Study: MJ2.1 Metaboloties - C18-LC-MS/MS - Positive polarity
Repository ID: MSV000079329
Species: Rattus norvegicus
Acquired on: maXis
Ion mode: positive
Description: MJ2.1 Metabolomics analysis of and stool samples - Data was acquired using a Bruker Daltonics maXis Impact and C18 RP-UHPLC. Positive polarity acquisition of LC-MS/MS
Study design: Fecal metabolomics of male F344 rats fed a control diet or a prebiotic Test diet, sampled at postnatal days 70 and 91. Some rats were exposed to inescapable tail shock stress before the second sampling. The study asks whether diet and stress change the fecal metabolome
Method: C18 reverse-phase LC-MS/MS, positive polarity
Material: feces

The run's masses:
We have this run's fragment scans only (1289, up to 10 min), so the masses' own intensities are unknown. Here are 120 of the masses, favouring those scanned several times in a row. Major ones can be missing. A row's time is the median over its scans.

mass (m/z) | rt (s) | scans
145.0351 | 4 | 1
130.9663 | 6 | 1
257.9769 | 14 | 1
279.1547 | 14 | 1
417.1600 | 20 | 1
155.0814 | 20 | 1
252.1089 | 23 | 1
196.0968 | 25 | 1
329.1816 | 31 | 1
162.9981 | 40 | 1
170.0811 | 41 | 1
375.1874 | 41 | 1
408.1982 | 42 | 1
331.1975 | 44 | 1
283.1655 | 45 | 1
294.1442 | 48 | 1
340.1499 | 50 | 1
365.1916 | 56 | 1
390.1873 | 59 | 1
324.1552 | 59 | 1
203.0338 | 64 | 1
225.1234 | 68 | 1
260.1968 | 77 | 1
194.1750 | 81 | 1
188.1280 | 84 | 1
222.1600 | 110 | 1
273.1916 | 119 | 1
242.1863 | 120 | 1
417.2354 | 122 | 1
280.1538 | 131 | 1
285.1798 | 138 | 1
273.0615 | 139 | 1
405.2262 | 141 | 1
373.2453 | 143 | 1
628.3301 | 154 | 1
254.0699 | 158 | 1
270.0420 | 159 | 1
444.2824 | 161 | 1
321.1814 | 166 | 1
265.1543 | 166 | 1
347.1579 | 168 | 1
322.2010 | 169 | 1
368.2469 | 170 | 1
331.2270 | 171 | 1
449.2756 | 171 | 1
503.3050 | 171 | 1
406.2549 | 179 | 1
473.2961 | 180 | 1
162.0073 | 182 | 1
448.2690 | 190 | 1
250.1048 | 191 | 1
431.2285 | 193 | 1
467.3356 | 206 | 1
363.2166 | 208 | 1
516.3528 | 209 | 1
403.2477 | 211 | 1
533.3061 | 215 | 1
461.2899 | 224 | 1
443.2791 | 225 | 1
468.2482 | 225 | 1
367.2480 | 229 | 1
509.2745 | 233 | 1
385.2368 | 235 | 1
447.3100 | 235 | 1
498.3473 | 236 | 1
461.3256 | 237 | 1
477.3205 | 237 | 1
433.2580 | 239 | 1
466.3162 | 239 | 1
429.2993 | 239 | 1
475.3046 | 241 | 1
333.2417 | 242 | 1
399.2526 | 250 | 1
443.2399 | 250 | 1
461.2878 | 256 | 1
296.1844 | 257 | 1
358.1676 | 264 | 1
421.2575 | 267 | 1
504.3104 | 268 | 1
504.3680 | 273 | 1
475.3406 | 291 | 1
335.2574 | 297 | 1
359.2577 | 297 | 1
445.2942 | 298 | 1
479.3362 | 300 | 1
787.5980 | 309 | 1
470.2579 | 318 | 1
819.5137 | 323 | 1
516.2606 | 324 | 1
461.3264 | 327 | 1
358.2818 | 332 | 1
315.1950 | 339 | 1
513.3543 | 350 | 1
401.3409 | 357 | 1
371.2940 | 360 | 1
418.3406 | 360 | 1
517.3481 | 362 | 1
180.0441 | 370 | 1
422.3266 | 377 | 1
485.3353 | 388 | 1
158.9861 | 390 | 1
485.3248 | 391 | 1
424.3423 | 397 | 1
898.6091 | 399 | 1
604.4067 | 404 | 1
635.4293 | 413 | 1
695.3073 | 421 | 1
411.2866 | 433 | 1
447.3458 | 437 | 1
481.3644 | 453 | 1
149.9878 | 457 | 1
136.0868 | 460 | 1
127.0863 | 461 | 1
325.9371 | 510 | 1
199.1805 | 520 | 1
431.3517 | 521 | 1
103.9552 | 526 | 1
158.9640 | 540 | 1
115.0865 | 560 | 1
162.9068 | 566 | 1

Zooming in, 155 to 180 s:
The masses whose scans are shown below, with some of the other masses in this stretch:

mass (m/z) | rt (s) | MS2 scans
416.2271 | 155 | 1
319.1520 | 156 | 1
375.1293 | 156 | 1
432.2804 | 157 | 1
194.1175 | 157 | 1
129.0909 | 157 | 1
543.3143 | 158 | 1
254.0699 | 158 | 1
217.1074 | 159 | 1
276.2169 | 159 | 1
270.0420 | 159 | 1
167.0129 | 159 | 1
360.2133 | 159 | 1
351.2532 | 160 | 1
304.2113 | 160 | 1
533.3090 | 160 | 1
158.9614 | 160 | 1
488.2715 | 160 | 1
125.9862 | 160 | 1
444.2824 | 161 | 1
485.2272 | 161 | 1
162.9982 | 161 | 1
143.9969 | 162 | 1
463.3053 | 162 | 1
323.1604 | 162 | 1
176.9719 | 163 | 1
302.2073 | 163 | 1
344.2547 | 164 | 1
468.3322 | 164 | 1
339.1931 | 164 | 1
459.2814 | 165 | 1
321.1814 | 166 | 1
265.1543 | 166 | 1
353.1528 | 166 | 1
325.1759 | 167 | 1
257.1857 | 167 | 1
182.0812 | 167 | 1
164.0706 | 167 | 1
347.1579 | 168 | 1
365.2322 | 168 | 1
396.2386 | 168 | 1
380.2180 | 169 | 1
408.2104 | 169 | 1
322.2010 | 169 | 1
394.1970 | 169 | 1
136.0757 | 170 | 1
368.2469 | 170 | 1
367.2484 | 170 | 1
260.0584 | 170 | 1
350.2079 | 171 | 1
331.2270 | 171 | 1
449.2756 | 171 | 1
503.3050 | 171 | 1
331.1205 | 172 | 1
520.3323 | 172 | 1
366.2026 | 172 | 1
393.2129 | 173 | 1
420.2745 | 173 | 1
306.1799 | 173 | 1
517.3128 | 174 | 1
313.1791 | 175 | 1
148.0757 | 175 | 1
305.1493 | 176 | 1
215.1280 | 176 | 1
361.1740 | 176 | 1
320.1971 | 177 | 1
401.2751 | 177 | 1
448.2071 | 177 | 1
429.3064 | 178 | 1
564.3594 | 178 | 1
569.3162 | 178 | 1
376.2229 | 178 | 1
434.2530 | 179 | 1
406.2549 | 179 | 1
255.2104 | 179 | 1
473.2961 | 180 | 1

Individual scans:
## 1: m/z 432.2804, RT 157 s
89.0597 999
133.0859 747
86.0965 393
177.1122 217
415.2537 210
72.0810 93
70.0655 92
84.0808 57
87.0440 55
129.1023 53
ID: Composition C18H42NO10+; not identified further. Confidence 1.00.
Peak assignments: 87.0440 C4H7O2+; 89.0597 C4H9O2+; 133.0859 C6H13O3+; 177.1122 C8H17O4+; 415.2537 C18H39O10+ loss of NH3

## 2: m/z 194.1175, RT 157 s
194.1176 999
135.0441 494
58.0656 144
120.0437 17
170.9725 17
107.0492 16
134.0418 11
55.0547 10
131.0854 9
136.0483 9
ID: Tentatively (4-carboxyphenyl)methyl-trimethylazanium, C[N+](C)(C)Cc1ccc(C(=O)O)cc1 (C11H16NO2, [M]+). Confidence 0.57.
Peak assignments: 58.0656 C3H8N+; 135.0441 C8H7O2+ loss of C3H9N; 194.1176 C11H16NO2+ precursor
Candidates for C11H16NO2 [M]+, with the chance of each: (4-carboxyphenyl)methyl-trimethylazanium, C[N+](C)(C)Cc1ccc(C(=O)O)cc1 0.57; (3-carboxyphenyl)methyl-trimethylazanium, C[N+](C)(C)Cc1cccc(C(=O)O)c1 0.06; something else 0.37

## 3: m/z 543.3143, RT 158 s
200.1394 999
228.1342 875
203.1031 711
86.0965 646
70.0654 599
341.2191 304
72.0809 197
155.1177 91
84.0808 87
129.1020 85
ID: Ion C24H43N6O8+, likely [M+H]+ of C24H42N6O8; structure open. Confidence 0.99. Class: Polypeptides.
Peak assignments: 70.0654 C4H8N+; 72.0809 C4H10N+; 84.0808 C5H10N+; 86.0965 C5H12N+; 129.1020 C6H13N2O+; 155.1177 C8H15N2O+; 200.1394 C9H18N3O2+; 228.1342 C10H18N3O3+; 341.2191 C16H29N4O4+

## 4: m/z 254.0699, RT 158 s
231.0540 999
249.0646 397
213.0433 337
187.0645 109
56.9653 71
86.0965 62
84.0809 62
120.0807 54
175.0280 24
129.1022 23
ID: Likely metal adduct ion. This scan alone may not settle the call. Confidence 0.72.

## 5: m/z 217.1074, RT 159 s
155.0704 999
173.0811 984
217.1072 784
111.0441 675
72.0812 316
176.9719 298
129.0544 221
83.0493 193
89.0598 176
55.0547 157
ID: Tentatively Lactone G (AA-DEG), O=C1CCCCC(=O)OCCOCCO1 (C10H16O5, [M+H]+). Confidence 0.60.
Peak assignments: 55.0547 C4H7+; 83.0493 C5H7O+; 89.0598 C4H9O2+; 111.0441 C6H7O2+; 129.0544 C6H9O3+ loss of C4H8O2; 155.0704 C8H11O3+ loss of C2H6O2; 173.0811 C8H13O4+ loss of C2H4O; 217.1072 C10H17O5+ precursor
Candidates for C10H16O5 [M+H]+, with the chance of each: Lactone G (AA-DEG), O=C1CCCCC(=O)OCCOCCO1 0.60; something else 0.40

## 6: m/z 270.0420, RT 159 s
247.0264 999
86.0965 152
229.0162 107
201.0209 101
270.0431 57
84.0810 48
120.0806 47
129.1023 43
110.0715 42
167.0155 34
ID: Probably not a sample metabolite as such: iron adduct ion, FeC10H16NO4+. Confidence 0.66.

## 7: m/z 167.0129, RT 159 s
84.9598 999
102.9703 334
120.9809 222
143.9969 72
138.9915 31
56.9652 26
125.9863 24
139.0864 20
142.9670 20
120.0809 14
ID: Likely inorganic or metal-containing ion. Confidence 0.80.

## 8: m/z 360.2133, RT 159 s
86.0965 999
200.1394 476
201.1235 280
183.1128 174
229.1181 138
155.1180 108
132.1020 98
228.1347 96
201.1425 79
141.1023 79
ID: [M+H]+ of C16H29N3O6; a weak lead is Leu-Asp-Ile, CCC(C)C(NC(=O)C(CC(=O)O)NC(=O)C(N)CC(C)C)C(=O)O or something close to it. Confidence 0.51.
Peak assignments: 86.0965 C5H12N+; 132.1020 C6H14NO2+; 141.1023 C7H13N2O+; 155.1180 C8H15N2O+; 183.1128 C9H15N2O2+; 200.1394 C9H18N3O2+; 201.1235 C9H17N2O3+; 228.1347 C10H18N3O3+; 229.1181 C10H17N2O4+
Candidates for C16H29N3O6 [M+H]+, with the chance of each: Leu-Asp-Ile, CCC(C)C(NC(=O)C(CC(=O)O)NC(=O)C(N)CC(C)C)C(=O)O 0.10; Ile-Asp-Ile, CCC(C)C(N)C(=O)NC(CC(=O)O)C(=O)NC(C(=O)O)C(C)CC 0.08; Leu-Asp-Leu, CC(C)CC(N)C(=O)NC(CC(=O)O)C(=O)NC(CC(C)C)C(=O)O 0.06; Ile-Asp-Leu, CCC(C)C(N)C(=O)NC(CC(=O)O)C(=O)NC(CC(C)C)C(=O)O 0.04; something else 0.72

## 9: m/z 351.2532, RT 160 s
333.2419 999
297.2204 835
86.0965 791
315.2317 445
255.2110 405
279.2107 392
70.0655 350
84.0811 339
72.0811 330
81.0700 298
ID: Mass differences fit H2O to 333.2419, 2 H2O to 315.2317. By mass alone: 86.0965 C5H12N+, 84.0811 C5H10N+, 81.0700 C6H9+, 72.0811 C4H10N+, 70.0655 C4H8N+. Possible markers: 86.0965 (leucine or isoleucine immonium), 84.0811 (lysine or pipecolate immonium), 70.0655 (proline immonium).

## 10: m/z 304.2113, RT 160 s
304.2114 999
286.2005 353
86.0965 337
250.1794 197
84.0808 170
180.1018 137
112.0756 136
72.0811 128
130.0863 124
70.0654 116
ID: Ion C15H30NO5+, likely [M+H]+ of C15H29NO5; structure open. Confidence 0.95.
Peak assignments: 70.0654 C4H8N+; 72.0811 C4H10N+; 84.0808 C5H10N+; 86.0965 C5H12N+; 112.0756 C6H10NO+; 130.0863 C6H12NO2+; 250.1794 C15H24NO2+ loss of 3 H2O; 286.2005 C15H28NO4+ loss of H2O; 304.2114 C15H30NO5+ precursor

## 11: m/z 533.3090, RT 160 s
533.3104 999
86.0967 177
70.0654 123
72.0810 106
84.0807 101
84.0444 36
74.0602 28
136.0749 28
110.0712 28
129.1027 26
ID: By mass alone: 129.1027 C6H13N2O+, 110.0712 C5H8N3+, 86.0967 C5H12N+, 84.0807 C5H10N+, 84.0444 C4H6NO+, 74.0602 C3H8NO+, 72.0810 C4H10N+, 70.0654 C4H8N+. Possible markers: 110.0712 (histidine immonium), 86.0967 (leucine or isoleucine immonium), 84.0807 (lysine or pipecolate immonium).

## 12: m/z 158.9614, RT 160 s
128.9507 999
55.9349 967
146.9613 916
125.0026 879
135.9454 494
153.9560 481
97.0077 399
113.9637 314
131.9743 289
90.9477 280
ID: Likely salt cluster ion. Confidence 0.80.

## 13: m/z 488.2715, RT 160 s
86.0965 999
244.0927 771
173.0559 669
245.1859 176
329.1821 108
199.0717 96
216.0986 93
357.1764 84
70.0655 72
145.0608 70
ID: Ion formula probably C21H38N5O8+. Confidence 0.61.
Peak assignments: 70.0655 C4H8N+; 86.0965 C5H12N+; 145.0608 C5H9N2O3+; 173.0559 C6H9N2O4+; 199.0717 C8H11N2O4+; 216.0986 C8H14N3O4+; 244.0927 C9H14N3O5+; 245.1859 C12H25N2O3+; 329.1821 C14H25N4O5+; 357.1764 C15H25N4O6+

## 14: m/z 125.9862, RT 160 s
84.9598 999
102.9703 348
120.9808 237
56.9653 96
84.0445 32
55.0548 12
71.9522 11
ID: Probably not a sample metabolite as such: calcium adduct ion, CaC3H4NO2+. Confidence 0.65.

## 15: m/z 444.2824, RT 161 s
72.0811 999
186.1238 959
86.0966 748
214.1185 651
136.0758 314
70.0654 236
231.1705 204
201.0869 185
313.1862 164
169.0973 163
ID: Ion C20H38N5O6+, likely [M+H]+ of C20H37N5O6; structure open. Confidence 0.98.
Peak assignments: 70.0654 C4H8N+; 72.0811 C4H10N+; 86.0966 C5H12N+; 136.0758 C8H10NO+; 169.0973 C8H13N2O2+; 186.1238 C8H16N3O2+; 201.0869 C8H13N2O4+; 214.1185 C9H16N3O3+; 231.1705 C11H23N2O3+; 313.1862 C14H25N4O4+

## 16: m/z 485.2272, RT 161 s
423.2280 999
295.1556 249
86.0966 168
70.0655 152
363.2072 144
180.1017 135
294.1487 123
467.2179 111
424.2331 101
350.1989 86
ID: Ion formula probably C26H33N2O7+. Confidence 0.50.
Peak assignments: 70.0655 C4H8N+; 86.0966 C5H12N+; 180.1017 C10H14NO2+; 294.1487 C19H20NO2+; 295.1556 C19H21NO2+•; 363.2072 C23H27N2O2+; 423.2280 C25H31N2O4+ loss of CH2O3; 467.2179 C26H31N2O6+ loss of H2O

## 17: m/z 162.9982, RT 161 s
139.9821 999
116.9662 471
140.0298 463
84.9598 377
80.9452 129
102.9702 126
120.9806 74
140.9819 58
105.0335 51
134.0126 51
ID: Likely inorganic or metal-containing ion. This scan alone may not settle the call. Confidence 0.78.

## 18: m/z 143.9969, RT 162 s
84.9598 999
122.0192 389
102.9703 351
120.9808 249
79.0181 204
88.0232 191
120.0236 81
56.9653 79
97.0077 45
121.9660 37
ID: Likely inorganic or metal-containing ion. This scan alone may not settle the call. Confidence 0.78.

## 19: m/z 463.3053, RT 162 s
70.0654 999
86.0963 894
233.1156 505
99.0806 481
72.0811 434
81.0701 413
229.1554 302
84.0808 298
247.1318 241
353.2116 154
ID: By mass alone: 99.0806 C6H11O+, 86.0963 C5H12N+, 84.0808 C5H10N+, 81.0701 C6H9+, 72.0811 C4H10N+, 70.0654 C4H8N+. Possible markers: 86.0963 (leucine or isoleucine immonium), 84.0808 (lysine or pipecolate immonium), 70.0654 (proline immonium).

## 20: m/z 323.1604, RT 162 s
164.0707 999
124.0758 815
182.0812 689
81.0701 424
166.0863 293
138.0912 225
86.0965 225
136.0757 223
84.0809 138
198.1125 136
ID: By mass alone: 136.0757 C8H10NO+, 124.0758 C7H10NO+, 86.0965 C5H12N+, 84.0809 C5H10N+, 81.0701 C6H9+. Possible markers: 136.0757 (tyrosine immonium), 86.0965 (leucine or isoleucine immonium). Tentative formulas, best first: C16H23N2O5+, score 0.48.

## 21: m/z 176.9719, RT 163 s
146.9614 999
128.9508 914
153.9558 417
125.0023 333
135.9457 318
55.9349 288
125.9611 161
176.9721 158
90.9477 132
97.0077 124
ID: Likely inorganic or metal-containing ion. Confidence 0.80.

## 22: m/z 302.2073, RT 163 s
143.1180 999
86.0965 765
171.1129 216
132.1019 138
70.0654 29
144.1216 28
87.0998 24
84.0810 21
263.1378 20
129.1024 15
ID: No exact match. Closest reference: ValylIsoleucine, CCC(C)C(NC(=O)C(N)C(C)C)C(=O)O ([M+H]+ 231.1703), shifted by +71.0371 (+C3H5NO). (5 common, 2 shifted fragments) Ion C14H28N3O4+, neutral C14H27N3O4. The link is tentative.
Peak assignments: 70.0654 C4H8N+; 84.0810 C5H10N+; 86.0965 C5H12N+; 129.1024 C6H13N2O+; 132.1019 C6H14NO2+; 143.1180 C7H15N2O+

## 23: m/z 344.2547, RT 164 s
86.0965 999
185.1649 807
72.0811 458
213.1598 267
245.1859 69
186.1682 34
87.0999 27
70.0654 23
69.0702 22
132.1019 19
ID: Ion C17H34N3O4+, likely [M+H]+ of C17H33N3O4; structure open. Confidence 0.99. Class: Polypeptides.
Peak assignments: 72.0811 C4H10N+; 86.0965 C5H12N+; 185.1649 C10H21N2O+; 213.1598 C11H21N2O2+; 245.1859 C12H25N2O3+ loss of C5H9NO
Candidates for C17H33N3O4 [M+H]+, with the chance of each: Val-Ile-Ile, CCC(C)C(NC(=O)C(NC(=O)C(N)C(C)C)C(C)CC)C(=O)O 0.06; Val-Ile-Leu, CCC(C)C(NC(=O)C(N)C(C)C)C(=O)NC(CC(C)C)C(=O)O 0.04; Val-Leu-Ile, CCC(C)C(NC(=O)C(CC(C)C)NC(=O)C(N)C(C)C)C(=O)O 0.03; something else 0.87

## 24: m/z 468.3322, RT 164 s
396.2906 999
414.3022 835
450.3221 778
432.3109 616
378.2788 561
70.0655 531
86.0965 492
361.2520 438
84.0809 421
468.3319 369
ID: Ion formula probably C26H46NO6+. Confidence 0.76.
Peak assignments: 70.0655 C4H8N+; 84.0809 C5H10N+; 86.0965 C5H12N+; 378.2788 C26H36NO+; 396.2906 C26H38NO2+; 414.3022 C26H40NO3+ loss of 3 H2O; 432.3109 C26H42NO4+ loss of 2 H2O; 450.3221 C26H44NO5+ loss of H2O; 468.3319 C26H46NO6+ precursor

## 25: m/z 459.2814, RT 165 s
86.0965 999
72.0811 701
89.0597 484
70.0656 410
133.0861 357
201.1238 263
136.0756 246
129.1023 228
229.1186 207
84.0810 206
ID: Ion C21H39N4O7+, likely [M+H]+ of C21H38N4O7; structure open. Confidence 0.90.
Peak assignments: 70.0656 C4H8N+; 72.0811 C4H10N+; 84.0810 C5H10N+; 86.0965 C5H12N+; 89.0597 C4H9O2+; 129.1023 C6H13N2O+; 133.0861 C6H13O3+; 136.0756 C8H10NO+; 201.1238 C9H17N2O3+; 229.1186 C10H17N2O4+

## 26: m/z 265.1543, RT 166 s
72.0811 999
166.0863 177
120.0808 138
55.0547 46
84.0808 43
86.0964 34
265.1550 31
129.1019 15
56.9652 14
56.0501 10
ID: Composition C14H21N2O3+; not identified further. Confidence 1.00.
Peak assignments: 55.0547 C4H7+; 72.0811 C4H10N+; 84.0808 C5H10N+; 120.0808 C8H10N+; 166.0863 C9H12NO2+ loss of C5H9NO; 265.1550 C14H21N2O3+ precursor

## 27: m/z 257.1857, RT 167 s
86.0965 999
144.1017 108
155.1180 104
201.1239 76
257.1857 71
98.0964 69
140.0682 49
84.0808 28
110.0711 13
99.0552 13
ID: Ion C13H25N2O3+, likely [M+H]+ of C13H24N2O3; structure open. Confidence 0.87.
Peak assignments: 86.0965 C5H12N+; 98.0964 C6H12N+; 144.1017 C7H14NO2+; 155.1180 C8H15N2O+; 201.1239 C9H17N2O3+ loss of C4H8; 257.1857 C13H25N2O3+ precursor

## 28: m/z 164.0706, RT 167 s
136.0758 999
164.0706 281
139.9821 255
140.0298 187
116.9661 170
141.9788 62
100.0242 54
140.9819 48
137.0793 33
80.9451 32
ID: Composition C9H10NO2+; not identified further. Another ion of the same compound would help confirm this. Confidence 0.97.
Peak assignments: 136.0758 C8H10NO+ loss of CO; 164.0706 C9H10NO2+ precursor

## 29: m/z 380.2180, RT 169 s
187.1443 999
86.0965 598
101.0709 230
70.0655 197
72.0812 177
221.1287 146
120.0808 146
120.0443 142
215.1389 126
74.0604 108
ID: Ion C19H30N3O5+, likely [M+H]+ of C19H29N3O5; structure open. Confidence 0.96.
Peak assignments: 70.0655 C4H8N+; 72.0812 C4H10N+; 74.0604 C3H8NO+; 86.0965 C5H12N+; 101.0709 C4H9N2O+; 120.0443 C7H6NO+; 120.0808 C8H10N+; 187.1443 C9H19N2O2+; 215.1389 C10H19N2O3+; 221.1287 C12H17N2O2+
Candidates for C19H29N3O5 [M+H]+, with the chance of each: Thr-Ile-Phe, CCC(C)C(NC(=O)C(N)C(C)O)C(=O)NC(Cc1ccccc1)C(=O)O 0.44; Thr-Leu-Phe, CC(C)CC(NC(=O)C(N)C(C)O)C(=O)NC(Cc1ccccc1)C(=O)O 0.07; something else 0.49

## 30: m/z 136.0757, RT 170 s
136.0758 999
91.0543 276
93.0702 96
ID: Composition C8H10NO+; not identified further. This scan alone may not settle the call. Confidence 0.98.
Peak assignments: 91.0543 C7H7+ loss of CH3NO; 93.0702 C7H9+ loss of HNCO; 136.0758 C8H10NO+ precursor

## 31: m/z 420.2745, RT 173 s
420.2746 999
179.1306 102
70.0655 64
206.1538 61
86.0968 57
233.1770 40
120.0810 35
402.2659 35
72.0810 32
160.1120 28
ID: Ion formula probably C24H38NO5+. Confidence 0.53.
Peak assignments: 70.0655 C4H8N+; 72.0810 C4H10N+; 86.0968 C5H12N+; 120.0810 C8H10N+; 160.1120 C11H14N+; 179.1306 C11H17NO+•; 206.1538 C13H20NO+; 233.1770 C15H23NO+•; 402.2659 C24H36NO4+ loss of H2O; 420.2746 C24H38NO5+ precursor
Candidates for C24H37NO5 [M+H]+, with the chance of each: Aspochalasin E, CC1=CC2C=C(C)C(C)C3C(CC(C)C)NC(=O)C23C(=O)CC(O)C(O)C(O)CC1 0.21; something else 0.79

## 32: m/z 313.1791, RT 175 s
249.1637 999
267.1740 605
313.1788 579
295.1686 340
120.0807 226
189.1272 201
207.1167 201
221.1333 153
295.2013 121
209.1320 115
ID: Level 4: C20H25O3+.
Peak assignments: 189.1272 C13H17O+; 207.1167 C16H15+; 209.1320 C16H17+; 221.1333 C17H17+ loss of C3H8O3; 249.1637 C19H21+ loss of CH2O2 + H2O; 267.1740 C19H23O+ loss of CH2O2; 295.1686 C20H23O2+ loss of H2O; 313.1788 C20H25O3+ precursor

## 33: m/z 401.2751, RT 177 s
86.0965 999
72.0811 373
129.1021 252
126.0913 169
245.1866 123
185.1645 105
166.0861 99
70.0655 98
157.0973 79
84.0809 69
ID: Ion C19H37N4O5+, likely [M+H]+ of C19H36N4O5; structure open. Confidence 0.98. Class: Polypeptides.
Peak assignments: 70.0655 C4H8N+; 72.0811 C4H10N+; 84.0809 C5H10N+; 86.0965 C5H12N+; 126.0913 C7H12NO+; 129.1021 C6H13N2O+; 157.0973 C7H13N2O2+; 166.0861 C9H12NO2+; 185.1645 C10H21N2O+; 245.1866 C12H25N2O3+
Candidates for C19H36N4O5 [M+H]+, with the chance of each: CC(C)CC(NC(=O)C(CC(C)C)NC(=O)C(NC(=O)CN)C(C)C)C(=O)O (in silico) 0.09; CCC(C)C(NC(=O)C(NC(=O)CN)C(C)C)C(=O)NC(CC(C)C)C(=O)O (in silico) 0.03; something else 0.88

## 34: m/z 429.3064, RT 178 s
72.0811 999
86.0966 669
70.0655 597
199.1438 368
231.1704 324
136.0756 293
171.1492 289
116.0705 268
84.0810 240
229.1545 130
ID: Ion C21H41N4O5+, likely [M+H]+ of C21H40N4O5; structure open. Confidence 0.91.
Peak assignments: 70.0655 C4H8N+; 72.0811 C4H10N+; 84.0810 C5H10N+; 86.0966 C5H12N+; 116.0705 C5H10NO2+; 136.0756 C8H10NO+; 171.1492 C9H19N2O+; 199.1438 C10H19N2O2+; 229.1545 C11H21N2O3+; 231.1704 C11H23N2O3+

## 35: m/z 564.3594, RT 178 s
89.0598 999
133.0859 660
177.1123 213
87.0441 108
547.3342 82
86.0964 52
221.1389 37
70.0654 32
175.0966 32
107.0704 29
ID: Composition C24H54NO13+; not identified further. Confidence 1.00.
Peak assignments: 87.0441 C4H7O2+; 89.0598 C4H9O2+; 133.0859 C6H13O3+; 177.1123 C8H17O4+; 547.3342 C24H51O13+ loss of NH3

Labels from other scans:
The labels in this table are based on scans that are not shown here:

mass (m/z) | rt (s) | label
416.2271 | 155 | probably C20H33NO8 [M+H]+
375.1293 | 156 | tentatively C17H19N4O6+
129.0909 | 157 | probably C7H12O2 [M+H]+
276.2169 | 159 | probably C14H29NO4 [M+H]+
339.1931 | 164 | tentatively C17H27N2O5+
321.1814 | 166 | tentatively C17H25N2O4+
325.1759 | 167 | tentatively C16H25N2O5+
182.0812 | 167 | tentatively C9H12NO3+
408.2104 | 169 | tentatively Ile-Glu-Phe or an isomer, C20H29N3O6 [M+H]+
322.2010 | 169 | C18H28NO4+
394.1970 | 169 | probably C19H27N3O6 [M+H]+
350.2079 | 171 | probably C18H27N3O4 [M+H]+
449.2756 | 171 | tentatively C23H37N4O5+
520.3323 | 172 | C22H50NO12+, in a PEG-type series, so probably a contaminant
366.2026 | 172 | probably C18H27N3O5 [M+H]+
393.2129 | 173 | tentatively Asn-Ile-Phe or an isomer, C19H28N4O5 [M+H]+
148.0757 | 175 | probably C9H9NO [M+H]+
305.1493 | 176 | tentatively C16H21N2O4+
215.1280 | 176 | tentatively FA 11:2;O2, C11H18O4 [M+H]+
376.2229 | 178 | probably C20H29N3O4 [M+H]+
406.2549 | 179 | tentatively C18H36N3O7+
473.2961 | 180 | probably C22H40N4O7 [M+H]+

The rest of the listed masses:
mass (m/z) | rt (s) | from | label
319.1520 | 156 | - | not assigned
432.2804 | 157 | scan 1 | C18H42NO10+
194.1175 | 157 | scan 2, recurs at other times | tentatively (4-carboxyphenyl)methyl-trimethylazanium, C11H16NO2 [M]+, usually a lab contaminant (perhaps background, or a peak's tail)
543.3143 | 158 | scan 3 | probably C24H42N6O8 [M+H]+
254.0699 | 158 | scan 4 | probably a metal adduct ion
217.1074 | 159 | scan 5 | tentatively Lactone G (AA-DEG), C10H16O5 [M+H]+, usually a lab contaminant
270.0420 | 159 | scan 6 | probably an iron adduct ion
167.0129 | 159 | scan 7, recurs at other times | probably an inorganic or metal-containing ion (perhaps background, or a peak's tail)
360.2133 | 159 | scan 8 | tentatively Leu-Asp-Ile or an isomer, C16H29N3O6 [M+H]+
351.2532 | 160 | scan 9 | not assigned
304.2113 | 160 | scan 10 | probably C15H29NO5 [M+H]+
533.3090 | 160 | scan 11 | not assigned
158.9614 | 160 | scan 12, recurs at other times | probably a salt cluster ion (perhaps background, or a peak's tail)
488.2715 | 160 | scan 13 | tentatively C21H38N5O8+
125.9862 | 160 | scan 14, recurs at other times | probably a calcium adduct ion (perhaps background, or a peak's tail)
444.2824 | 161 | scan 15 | probably C20H37N5O6 [M+H]+
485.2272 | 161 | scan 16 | tentatively C26H33N2O7+
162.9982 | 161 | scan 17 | probably an inorganic or metal-containing ion
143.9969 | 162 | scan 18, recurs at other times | probably an inorganic or metal-containing ion (perhaps background, or a peak's tail)
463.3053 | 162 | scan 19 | not assigned
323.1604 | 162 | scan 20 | not assigned
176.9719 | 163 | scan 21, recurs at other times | probably an inorganic or metal-containing ion (perhaps background, or a peak's tail)
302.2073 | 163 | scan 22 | probably C14H27N3O4 [M+H]+
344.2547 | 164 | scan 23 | probably C17H33N3O4 [M+H]+
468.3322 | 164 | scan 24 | tentatively C26H46NO6+
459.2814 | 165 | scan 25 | probably C21H38N4O7 [M+H]+
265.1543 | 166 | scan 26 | C14H21N2O3+
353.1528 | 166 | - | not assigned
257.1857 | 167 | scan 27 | probably C13H24N2O3 [M+H]+
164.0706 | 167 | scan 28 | probably C9H10NO2+
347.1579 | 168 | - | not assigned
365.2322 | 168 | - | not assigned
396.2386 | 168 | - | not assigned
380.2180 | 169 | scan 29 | probably C19H29N3O5 [M+H]+
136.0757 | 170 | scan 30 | probably C8H10NO+
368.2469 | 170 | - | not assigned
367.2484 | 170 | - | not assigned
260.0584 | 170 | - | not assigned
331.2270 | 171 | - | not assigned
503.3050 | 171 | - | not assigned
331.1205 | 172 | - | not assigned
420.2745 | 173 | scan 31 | tentatively C24H38NO5+
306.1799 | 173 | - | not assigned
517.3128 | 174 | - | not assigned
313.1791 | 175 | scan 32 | C20H25O3+
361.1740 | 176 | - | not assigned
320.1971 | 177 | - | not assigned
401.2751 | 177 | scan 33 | probably C19H36N4O5 [M+H]+
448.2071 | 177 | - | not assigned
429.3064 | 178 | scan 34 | probably C21H40N4O5 [M+H]+
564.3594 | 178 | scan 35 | C24H54NO13+, in a PEG-type series, so probably a contaminant
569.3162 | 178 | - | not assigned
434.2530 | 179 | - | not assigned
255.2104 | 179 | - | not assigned